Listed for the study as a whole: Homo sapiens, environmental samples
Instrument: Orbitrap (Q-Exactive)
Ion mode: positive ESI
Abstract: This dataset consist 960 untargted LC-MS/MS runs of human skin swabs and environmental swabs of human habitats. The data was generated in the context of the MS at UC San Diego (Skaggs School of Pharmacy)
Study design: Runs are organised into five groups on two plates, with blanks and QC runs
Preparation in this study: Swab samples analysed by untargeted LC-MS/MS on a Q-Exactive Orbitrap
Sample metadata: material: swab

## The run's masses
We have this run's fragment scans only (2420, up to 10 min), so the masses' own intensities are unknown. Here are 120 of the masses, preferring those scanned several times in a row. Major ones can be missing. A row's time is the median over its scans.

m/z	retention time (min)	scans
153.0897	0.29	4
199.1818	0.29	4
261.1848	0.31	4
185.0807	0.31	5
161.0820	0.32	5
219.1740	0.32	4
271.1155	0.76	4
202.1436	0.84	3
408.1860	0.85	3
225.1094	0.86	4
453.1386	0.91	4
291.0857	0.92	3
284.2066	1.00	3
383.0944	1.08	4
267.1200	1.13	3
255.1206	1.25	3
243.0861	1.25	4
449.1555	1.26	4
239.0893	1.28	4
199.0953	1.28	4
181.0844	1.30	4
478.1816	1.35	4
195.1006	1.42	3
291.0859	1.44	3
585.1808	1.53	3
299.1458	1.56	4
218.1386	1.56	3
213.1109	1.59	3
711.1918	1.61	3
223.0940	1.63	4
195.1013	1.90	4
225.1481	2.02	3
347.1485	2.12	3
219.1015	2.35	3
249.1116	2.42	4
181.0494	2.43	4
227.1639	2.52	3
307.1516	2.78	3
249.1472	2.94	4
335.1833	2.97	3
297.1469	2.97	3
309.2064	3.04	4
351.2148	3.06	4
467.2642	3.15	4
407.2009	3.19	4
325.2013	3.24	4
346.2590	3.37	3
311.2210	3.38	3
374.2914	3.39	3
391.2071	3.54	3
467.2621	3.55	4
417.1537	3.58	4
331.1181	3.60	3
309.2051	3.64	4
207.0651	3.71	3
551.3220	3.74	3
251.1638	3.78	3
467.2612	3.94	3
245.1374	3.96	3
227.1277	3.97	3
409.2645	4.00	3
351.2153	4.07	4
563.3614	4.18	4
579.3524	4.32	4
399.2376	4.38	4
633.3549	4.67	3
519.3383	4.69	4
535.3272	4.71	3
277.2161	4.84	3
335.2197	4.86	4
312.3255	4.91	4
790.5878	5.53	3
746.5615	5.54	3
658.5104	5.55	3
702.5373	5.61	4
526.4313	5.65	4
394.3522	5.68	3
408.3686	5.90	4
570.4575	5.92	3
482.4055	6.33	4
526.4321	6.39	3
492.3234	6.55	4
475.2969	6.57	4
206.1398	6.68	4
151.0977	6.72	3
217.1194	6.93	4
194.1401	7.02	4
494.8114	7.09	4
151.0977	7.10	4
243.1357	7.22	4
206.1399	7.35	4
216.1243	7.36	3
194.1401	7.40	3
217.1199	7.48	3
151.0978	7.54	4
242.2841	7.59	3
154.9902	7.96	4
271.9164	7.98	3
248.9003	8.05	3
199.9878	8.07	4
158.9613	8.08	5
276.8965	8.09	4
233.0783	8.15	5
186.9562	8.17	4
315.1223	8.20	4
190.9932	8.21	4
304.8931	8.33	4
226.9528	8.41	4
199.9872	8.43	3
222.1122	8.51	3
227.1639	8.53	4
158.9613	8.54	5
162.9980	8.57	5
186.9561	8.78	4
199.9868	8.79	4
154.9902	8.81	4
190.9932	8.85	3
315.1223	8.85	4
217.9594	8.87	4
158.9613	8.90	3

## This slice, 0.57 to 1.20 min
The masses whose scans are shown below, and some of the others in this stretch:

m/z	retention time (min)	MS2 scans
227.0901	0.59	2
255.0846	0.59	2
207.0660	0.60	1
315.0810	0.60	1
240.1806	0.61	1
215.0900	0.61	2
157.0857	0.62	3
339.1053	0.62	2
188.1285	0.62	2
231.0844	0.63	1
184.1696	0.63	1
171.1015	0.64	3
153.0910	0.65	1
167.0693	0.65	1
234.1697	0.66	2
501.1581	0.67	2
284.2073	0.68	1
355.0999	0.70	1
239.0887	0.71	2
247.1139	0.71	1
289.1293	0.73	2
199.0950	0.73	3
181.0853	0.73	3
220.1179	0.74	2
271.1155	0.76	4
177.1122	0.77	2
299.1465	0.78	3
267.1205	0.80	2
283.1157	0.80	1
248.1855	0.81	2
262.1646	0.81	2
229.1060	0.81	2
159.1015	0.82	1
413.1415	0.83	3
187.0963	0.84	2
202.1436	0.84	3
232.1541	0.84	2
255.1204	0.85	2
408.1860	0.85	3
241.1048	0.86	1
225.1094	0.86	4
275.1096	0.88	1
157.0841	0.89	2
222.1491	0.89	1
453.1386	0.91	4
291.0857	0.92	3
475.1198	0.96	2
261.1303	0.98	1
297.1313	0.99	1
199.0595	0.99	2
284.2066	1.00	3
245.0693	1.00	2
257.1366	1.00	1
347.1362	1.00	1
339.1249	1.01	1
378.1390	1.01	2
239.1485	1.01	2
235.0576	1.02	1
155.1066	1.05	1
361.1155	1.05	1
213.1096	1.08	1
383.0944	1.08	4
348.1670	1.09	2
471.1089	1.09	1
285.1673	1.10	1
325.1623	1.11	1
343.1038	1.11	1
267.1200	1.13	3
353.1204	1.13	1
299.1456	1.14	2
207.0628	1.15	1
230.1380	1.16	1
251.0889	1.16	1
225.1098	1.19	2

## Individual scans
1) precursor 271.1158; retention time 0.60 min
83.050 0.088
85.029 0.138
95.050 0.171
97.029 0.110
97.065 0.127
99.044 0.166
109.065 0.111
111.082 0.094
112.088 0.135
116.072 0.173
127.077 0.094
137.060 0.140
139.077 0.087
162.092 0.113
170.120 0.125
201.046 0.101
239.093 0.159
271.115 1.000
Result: By mass alone: 109.065 C7H9O+, 99.044 C5H7O2+, 97.065 C6H9O+, 95.050 C6H7O+, 85.029 C4H5O2+. Formula: undetermined. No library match.

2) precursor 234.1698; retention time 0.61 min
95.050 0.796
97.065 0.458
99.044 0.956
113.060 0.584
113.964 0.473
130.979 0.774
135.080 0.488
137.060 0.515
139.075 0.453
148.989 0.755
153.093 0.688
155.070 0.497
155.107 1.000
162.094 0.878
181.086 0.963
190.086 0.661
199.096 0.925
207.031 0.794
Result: Likely formula C11H20O4 ([M+NH4]+, ion C11H24NO4+). Much of the strong signal is not assigned to this ion.

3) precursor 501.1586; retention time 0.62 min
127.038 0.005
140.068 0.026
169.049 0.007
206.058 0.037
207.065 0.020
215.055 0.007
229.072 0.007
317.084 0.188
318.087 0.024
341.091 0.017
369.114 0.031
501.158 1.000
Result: Tentatively COc1cc(OC)c(OC2OC(COC3OCC(O)(CO)C3O)C(O)C(O)C2O)c(OC)c1 or a related isomer (C20H30O13, [M+Na]+). Class: Organooxygen compounds.
Peaks:
206.058 C11H10O4+•
207.065 C11H11O4+
317.084 C11H18NaO9+
369.114 C15H22NaO9+
501.158 C20H30NaO13+ (precursor)

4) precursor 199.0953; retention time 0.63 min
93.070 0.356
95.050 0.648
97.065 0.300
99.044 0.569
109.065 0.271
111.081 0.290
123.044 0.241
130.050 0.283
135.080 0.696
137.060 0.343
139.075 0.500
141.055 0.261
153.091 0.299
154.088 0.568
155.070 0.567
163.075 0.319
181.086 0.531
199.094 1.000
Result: Precursor loses H2O to 181.086, 2 H2O to 163.075, CH2O2 to 153.091, C2H4O2 to 139.075. By mass alone: 155.070 C8H11O3+, 141.055 C7H9O3+, 130.050 C5H8NO3+, 123.044 C7H7O2+, 111.081 C7H11O+, 109.065 C7H9O+, 99.044 C5H7O2+, 97.065 C6H9O+, 95.050 C6H7O+, 93.070 C7H9+. Formula: undetermined. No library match.

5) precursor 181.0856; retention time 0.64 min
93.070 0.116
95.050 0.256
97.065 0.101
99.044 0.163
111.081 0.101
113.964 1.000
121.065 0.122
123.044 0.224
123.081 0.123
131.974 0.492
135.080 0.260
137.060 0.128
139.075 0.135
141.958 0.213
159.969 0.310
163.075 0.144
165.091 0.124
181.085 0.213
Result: Ion formula probably C10H13O3+.

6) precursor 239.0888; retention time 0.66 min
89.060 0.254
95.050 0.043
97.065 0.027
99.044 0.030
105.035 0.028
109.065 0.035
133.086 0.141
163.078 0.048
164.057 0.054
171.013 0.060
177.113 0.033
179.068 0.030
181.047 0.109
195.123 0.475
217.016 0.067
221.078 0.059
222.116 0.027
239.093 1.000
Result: Precursor loses H2O to 221.078, C2H5NO2 to 164.057. By mass alone: 164.057 C6H6N5O+, 133.086 C6H13O3+, 109.065 C7H9O+, 99.044 C5H7O2+, 97.065 C6H9O+, 95.050 C6H7O+, 89.060 C4H9O2+. Formula: undetermined. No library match.

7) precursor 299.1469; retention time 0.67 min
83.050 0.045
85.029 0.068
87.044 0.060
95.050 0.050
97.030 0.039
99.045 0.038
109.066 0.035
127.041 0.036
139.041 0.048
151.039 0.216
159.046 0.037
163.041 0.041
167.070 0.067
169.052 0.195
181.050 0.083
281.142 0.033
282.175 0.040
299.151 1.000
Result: By mass alone: 87.044 C4H7O2+, 85.029 C4H5O2+. Formula: undetermined. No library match.

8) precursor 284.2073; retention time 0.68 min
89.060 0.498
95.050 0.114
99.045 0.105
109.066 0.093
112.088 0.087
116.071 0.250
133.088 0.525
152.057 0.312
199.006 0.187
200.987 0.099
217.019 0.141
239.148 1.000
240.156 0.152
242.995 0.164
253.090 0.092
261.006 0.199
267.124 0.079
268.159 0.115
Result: Composition C12H30NO6+; not identified further. Class: Organooxygen compounds. A better scan would help confirm this.
Peaks:
89.060 C4H9O2+
239.148 C10H23O6+ (loss of C2H7N)

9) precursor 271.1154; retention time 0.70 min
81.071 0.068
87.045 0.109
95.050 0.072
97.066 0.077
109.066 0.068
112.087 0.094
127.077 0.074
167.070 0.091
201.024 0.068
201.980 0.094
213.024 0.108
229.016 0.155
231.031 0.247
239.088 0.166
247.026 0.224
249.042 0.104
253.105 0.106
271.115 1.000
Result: Precursor loses H2O to 253.105, CH4O to 239.088. By mass alone: 112.087 C5H10N3+, 87.045 C4H7O2+. Formula: undetermined. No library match.

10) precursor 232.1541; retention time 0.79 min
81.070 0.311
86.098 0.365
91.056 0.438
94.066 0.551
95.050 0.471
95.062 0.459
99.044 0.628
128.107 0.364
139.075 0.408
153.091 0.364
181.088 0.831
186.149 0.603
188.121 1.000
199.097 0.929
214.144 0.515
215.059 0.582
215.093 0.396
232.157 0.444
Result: Composition C11H22NO4+; not identified further.

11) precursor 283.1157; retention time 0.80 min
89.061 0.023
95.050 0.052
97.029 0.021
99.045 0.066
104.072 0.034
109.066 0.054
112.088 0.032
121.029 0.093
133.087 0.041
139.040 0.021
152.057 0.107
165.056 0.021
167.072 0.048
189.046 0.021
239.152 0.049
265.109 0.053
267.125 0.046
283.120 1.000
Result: By mass alone: 99.045 C5H7O2+. Formula: undetermined. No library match.

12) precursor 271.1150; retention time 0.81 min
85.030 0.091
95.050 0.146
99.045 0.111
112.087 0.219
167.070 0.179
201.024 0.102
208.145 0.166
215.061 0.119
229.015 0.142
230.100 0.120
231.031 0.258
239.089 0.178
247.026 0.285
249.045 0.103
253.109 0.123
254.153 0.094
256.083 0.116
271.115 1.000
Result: Ion formula probably C11H20NaO6+. The call may need more than this one scan.

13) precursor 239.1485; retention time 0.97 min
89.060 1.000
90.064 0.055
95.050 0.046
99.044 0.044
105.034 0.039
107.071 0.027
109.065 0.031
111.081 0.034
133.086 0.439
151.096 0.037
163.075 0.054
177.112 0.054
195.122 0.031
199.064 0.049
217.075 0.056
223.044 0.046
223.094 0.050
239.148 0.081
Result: Tentatively pentaethylene glycol, OCCOCCOCCOCCOCCO or a related isomer (C10H22O6, [M+H]+).
Structure candidates for C10H22O6 [M+H]+, most likely first:
pentaethylene glycol, OCCOCCOCCOCCOCCO (43%)
something else (57%)
Peaks:
89.060 C4H9O2+
95.050 C6H7O+
99.044 C5H7O2+
133.086 C6H13O3+
177.112 C8H17O4+ (loss of C2H6O2)
239.148 C10H23O6+ (precursor)

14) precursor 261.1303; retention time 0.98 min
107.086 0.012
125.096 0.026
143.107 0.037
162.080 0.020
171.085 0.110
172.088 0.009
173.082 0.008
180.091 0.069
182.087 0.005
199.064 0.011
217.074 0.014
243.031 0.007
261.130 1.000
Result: Elutes with scan 13, and the two masses fit one molecule, C10H22O6, as [M+H]+ there and [M+Na]+ here. The ion is then C10H22NaO6+.

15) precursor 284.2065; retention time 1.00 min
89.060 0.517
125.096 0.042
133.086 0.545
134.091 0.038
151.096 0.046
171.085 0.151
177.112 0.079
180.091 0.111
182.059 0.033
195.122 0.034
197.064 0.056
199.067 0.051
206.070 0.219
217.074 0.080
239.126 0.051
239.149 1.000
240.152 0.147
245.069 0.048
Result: Likely formula C12H26O6 ([M+NH4]+, ion C12H30NO6+). A better scan would help confirm this.
Peaks:
89.060 C4H9O2+
133.086 C6H13O3+
151.096 C6H15O4+
239.149 C10H23O6+ (loss of C2H7N)

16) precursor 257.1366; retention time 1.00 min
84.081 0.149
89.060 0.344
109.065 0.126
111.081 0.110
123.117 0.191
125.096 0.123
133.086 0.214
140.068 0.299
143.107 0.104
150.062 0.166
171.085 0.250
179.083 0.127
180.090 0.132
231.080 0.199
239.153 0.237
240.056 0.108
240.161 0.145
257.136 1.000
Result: By mass alone: 143.107 C8H15O2+, 133.086 C6H13O3+, 123.117 C9H15+, 89.060 C4H9O2+, 84.081 C5H10N+. Formula: undetermined. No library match.

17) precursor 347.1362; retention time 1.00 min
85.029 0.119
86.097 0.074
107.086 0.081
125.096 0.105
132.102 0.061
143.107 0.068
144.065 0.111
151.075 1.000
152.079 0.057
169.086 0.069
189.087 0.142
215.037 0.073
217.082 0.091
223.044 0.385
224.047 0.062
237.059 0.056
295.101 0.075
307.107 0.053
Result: By mass alone: 169.086 C9H13O3+, 144.065 C6H10NO3+, 143.107 C8H15O2+, 132.102 C6H14NO2+, 107.086 C8H11+, 86.097 C5H12N+, 85.029 C4H5O2+. Formula: undetermined. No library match.

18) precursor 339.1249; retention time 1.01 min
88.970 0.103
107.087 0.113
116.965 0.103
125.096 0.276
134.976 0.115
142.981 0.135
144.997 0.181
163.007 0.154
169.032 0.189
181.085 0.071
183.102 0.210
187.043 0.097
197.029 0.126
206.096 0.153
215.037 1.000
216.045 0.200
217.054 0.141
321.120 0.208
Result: Probably not a sample metabolite as such: iron adduct ion, FeC16H27O4+. A better scan would help confirm this.

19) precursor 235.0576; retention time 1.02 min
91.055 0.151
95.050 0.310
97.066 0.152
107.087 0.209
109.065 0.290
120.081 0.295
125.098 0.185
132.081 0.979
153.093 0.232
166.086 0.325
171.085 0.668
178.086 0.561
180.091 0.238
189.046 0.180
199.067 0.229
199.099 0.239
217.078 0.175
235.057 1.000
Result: By mass alone: 109.065 C7H9O+, 95.050 C6H7O+. Formula: undetermined. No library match.

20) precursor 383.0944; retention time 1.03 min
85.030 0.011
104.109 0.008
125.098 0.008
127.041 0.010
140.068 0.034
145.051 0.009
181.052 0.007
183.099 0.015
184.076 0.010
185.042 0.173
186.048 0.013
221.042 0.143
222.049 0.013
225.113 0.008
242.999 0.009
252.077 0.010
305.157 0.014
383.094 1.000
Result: Likely formula C15H20O10 ([M+Na]+, ion C15H20NaO10+).
Structure candidates for C15H20O10 [M+Na]+, most likely first:
Benzoic acid + 1O, 2MeO, O-Hex, COc1cc(C(=O)OC2OC(CO)C(O)C(O)C2O)cc(OC)c1O (11%)
Glucosyringic acid, COc1cc(C(=O)O)cc(OC)c1OC1OC(CO)C(O)C(O)C1O (10%)
COc1cc(C(=O)OC2OC(CO)C(O)C(O)C2O)cc(O)c1OC (6%)
something else (73%)
Peaks:
183.099 C8H16NaO3+
185.042 C6H10NaO5+
221.042 C9H10NaO5+
383.094 C15H20NaO10+ (precursor)

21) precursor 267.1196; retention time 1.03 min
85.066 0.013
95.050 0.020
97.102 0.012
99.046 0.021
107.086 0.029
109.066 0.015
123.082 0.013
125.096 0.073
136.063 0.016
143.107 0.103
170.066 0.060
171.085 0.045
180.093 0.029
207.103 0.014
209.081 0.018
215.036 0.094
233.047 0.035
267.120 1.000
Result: Ion formula probably C12H20NaO5+. A better scan would help confirm this.

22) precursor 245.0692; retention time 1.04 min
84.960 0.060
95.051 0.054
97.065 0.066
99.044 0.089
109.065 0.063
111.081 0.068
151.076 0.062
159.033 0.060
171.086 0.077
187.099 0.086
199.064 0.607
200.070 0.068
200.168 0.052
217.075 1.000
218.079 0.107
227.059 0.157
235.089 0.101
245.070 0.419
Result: Likely metal adduct ion. A better scan would help confirm this.

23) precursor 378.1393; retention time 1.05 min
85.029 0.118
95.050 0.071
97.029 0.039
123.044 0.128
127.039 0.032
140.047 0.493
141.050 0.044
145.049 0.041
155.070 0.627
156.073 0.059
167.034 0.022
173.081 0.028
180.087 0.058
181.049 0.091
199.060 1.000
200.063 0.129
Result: Elutes with scan 20, and the two masses fit one molecule, C15H20O10, as [M+Na]+ there and [M+NH4]+ here. Glucosyringic acid, COc1cc(C(=O)O)cc(OC)c1OC1OC(CO)C(O)C(O)C1O or a close isomer (C15H20O10, [M+NH4]+).
Structure candidates for C15H20O10 [M+NH4]+, most likely first:
Glucosyringic acid, COc1cc(C(=O)O)cc(OC)c1OC1OC(CO)C(O)C(O)C1O (40%)
Benzoic acid + 1O, 2MeO, O-Hex, COc1cc(C(=O)OC2OC(CO)C(O)C(O)C2O)cc(OC)c1O (12%)
something else (48%)
Peaks:
85.029 C4H5O2+
95.050 C6H7O+
123.044 C7H7O2+
140.047 C7H8O3+•
145.049 C6H9O4+
155.070 C8H11O3+
180.087 C6H14NO5+
181.049 C9H9O4+
199.060 C9H11O5+

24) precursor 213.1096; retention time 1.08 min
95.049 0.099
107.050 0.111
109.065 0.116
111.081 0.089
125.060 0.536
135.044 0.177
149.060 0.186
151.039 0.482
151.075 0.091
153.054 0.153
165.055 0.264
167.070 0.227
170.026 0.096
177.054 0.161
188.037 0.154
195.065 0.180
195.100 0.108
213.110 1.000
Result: Ion formula probably C9H18NaO4+. The call may need more than this one scan.

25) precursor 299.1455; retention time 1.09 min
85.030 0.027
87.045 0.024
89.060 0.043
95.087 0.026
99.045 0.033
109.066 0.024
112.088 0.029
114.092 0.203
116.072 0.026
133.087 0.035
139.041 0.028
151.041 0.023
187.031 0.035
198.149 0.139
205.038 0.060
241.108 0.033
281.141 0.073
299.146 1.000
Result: Ion formula probably C13H24NaO6+. A better scan would help confirm this.

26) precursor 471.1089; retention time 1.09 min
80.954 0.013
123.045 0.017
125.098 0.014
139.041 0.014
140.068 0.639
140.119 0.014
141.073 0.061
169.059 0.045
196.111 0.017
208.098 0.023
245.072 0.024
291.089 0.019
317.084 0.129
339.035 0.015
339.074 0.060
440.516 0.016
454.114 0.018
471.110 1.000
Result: Composition C18H24NaO13+; not identified further. This ion alone may not settle the call.

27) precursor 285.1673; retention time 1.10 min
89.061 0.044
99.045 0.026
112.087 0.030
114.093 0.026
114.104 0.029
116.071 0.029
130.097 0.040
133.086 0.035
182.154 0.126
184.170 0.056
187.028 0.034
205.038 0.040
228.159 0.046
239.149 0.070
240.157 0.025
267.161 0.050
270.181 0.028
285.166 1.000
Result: By mass alone: 133.086 C6H13O3+, 130.097 C5H12N3O+, 112.087 C5H10N3+. Formula: undetermined. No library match.

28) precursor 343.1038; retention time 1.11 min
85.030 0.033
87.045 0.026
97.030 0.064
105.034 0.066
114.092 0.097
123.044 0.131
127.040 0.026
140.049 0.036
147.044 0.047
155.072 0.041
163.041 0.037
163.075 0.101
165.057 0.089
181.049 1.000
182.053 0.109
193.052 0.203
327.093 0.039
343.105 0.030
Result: By mass alone: 123.044 C7H7O2+, 114.092 C6H12NO+. Formula: undetermined. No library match.

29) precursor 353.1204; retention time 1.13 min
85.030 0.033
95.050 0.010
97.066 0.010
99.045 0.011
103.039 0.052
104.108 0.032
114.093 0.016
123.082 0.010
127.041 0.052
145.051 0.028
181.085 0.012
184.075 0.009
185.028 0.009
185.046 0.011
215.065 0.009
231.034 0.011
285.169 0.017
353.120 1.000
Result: Ion formula probably C15H22NaO8+. A better scan would help confirm this.

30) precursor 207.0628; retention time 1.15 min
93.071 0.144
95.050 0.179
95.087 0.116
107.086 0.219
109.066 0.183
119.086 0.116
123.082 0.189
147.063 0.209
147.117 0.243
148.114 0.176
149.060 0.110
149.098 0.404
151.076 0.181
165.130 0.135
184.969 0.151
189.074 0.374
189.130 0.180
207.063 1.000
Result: Composition C9H12NaO4+; not identified further. This ion alone may not settle the call.

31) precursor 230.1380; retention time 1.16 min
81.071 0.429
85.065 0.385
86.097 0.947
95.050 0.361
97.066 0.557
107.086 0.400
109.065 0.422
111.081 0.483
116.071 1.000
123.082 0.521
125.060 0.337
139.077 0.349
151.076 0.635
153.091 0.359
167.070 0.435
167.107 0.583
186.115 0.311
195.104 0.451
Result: Likely formula C11H19NO4 ([M+H]+, ion C11H20NO4+).

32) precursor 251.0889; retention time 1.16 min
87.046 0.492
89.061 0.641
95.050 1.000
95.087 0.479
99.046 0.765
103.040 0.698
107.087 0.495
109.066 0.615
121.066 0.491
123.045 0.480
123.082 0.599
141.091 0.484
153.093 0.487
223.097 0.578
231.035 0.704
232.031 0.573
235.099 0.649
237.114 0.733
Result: Composition C11H16NaO5+; not identified further. This ion alone may not settle the call. Much of the strong signal is not assigned to this ion.

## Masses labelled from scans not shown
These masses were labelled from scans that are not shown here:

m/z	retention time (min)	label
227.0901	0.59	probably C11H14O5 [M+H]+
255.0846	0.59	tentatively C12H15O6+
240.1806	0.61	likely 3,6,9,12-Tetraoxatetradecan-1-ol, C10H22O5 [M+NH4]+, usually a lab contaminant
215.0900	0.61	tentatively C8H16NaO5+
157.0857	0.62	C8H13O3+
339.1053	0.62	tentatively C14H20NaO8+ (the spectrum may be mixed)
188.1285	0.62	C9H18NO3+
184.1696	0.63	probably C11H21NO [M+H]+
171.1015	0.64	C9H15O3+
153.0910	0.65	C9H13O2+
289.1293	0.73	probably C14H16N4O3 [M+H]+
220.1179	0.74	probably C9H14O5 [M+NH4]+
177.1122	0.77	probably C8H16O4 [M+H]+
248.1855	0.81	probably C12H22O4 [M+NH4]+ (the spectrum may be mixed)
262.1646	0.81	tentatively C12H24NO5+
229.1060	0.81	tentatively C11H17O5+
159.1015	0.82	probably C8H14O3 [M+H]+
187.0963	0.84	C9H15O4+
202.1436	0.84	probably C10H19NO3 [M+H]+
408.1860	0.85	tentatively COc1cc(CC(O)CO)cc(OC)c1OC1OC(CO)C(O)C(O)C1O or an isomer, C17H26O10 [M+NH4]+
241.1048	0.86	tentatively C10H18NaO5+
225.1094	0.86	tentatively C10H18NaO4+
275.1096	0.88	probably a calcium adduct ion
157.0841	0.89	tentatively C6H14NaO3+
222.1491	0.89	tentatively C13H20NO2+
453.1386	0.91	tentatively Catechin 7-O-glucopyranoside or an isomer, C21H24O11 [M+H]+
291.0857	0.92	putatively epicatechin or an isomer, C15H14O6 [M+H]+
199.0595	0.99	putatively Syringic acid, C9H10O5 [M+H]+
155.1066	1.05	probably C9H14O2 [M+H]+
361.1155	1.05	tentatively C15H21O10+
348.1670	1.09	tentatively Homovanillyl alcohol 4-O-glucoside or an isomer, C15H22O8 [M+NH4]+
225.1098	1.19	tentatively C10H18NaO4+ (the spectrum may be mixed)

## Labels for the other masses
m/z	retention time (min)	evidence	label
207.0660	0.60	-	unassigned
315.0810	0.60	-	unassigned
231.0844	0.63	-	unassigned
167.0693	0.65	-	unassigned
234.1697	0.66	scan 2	probably C11H20O4 [M+NH4]+ (the spectrum may be mixed)
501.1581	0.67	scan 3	tentatively COc1cc(OC)c(OC2OC(COC3OCC(O)(CO)C3O)C(O)C(O)C2O)c(OC)c1 or an isomer, C20H30O13 [M+Na]+
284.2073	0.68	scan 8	probably C12H30NO6+
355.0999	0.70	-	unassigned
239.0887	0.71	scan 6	unassigned
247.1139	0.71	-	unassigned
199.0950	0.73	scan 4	unassigned
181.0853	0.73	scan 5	tentatively C10H13O3+
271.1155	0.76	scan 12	tentatively C11H20NaO6+
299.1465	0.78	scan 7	unassigned
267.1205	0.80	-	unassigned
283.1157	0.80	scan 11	unassigned
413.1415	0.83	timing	probably [M+Na]+ of the molecule that gives 408.1860 (tentatively COc1cc(CC(O)CO)cc(OC)c1OC1OC(CO)C(O)C(O)C1O or an isomer)
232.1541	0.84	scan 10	probably C11H22NO4+
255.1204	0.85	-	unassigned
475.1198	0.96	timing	probably [M+Na]+ of the molecule that gives 453.1386 (tentatively Catechin 7-O-glucopyranoside or an isomer)
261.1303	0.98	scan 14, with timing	probably [M+Na]+ of the molecule that gives 239.1485 (tentatively pentaethylene glycol or an isomer), usually a lab contaminant
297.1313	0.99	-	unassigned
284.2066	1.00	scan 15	probably C12H26O6 [M+NH4]+
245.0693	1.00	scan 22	probably a metal adduct ion
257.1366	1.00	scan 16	unassigned
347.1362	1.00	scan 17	unassigned
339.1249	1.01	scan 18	probably an iron adduct ion
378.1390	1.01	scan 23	Glucosyringic acid or an isomer, C15H20O10 [M+NH4]+
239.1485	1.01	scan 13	tentatively pentaethylene glycol or an isomer, C10H22O6 [M+H]+, usually a lab contaminant
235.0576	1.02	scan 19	unassigned
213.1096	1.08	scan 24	tentatively C9H18NaO4+
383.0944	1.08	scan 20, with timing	probably [M+Na]+ of the molecule that gives 378.1390 (Glucosyringic acid or an isomer)
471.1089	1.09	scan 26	probably C18H24NaO13+
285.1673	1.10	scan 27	unassigned
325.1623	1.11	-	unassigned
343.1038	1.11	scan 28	unassigned
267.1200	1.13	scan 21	tentatively C12H20NaO5+
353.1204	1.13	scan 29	tentatively C15H22NaO8+
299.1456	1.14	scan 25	tentatively C13H24NaO6+
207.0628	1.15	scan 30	probably C9H12NaO4+
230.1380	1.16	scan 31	probably C11H19NO4 [M+H]+
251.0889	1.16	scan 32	probably C11H16NaO5+ (the spectrum may be mixed)

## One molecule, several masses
- At 0.85 min, 2 masses probably come from one molecule, tentatively COc1cc(CC(O)CO)cc(OC)c1OC1OC(CO)C(O)C(O)C1O or an isomer (C17H26O10): 408.1860 [M+NH4]+ and 413.1415 [M+Na]+.
- At 0.91 min, 2 masses probably come from one molecule, tentatively Catechin 7-O-glucopyranoside or an isomer (C21H24O11): 453.1386 [M+H]+ and 475.1198 [M+Na]+.
- At 1.01 min, 2 masses probably come from one molecule, Glucosyringic acid or an isomer (C15H20O10): 378.1390 [M+NH4]+ and 383.0944 [M+Na]+.
- At 1.01 min, 2 masses probably come from one molecule, tentatively pentaethylene glycol or an isomer (C10H22O6), usually a lab contaminant: 239.1485 [M+H]+ and 261.1303 [M+Na]+.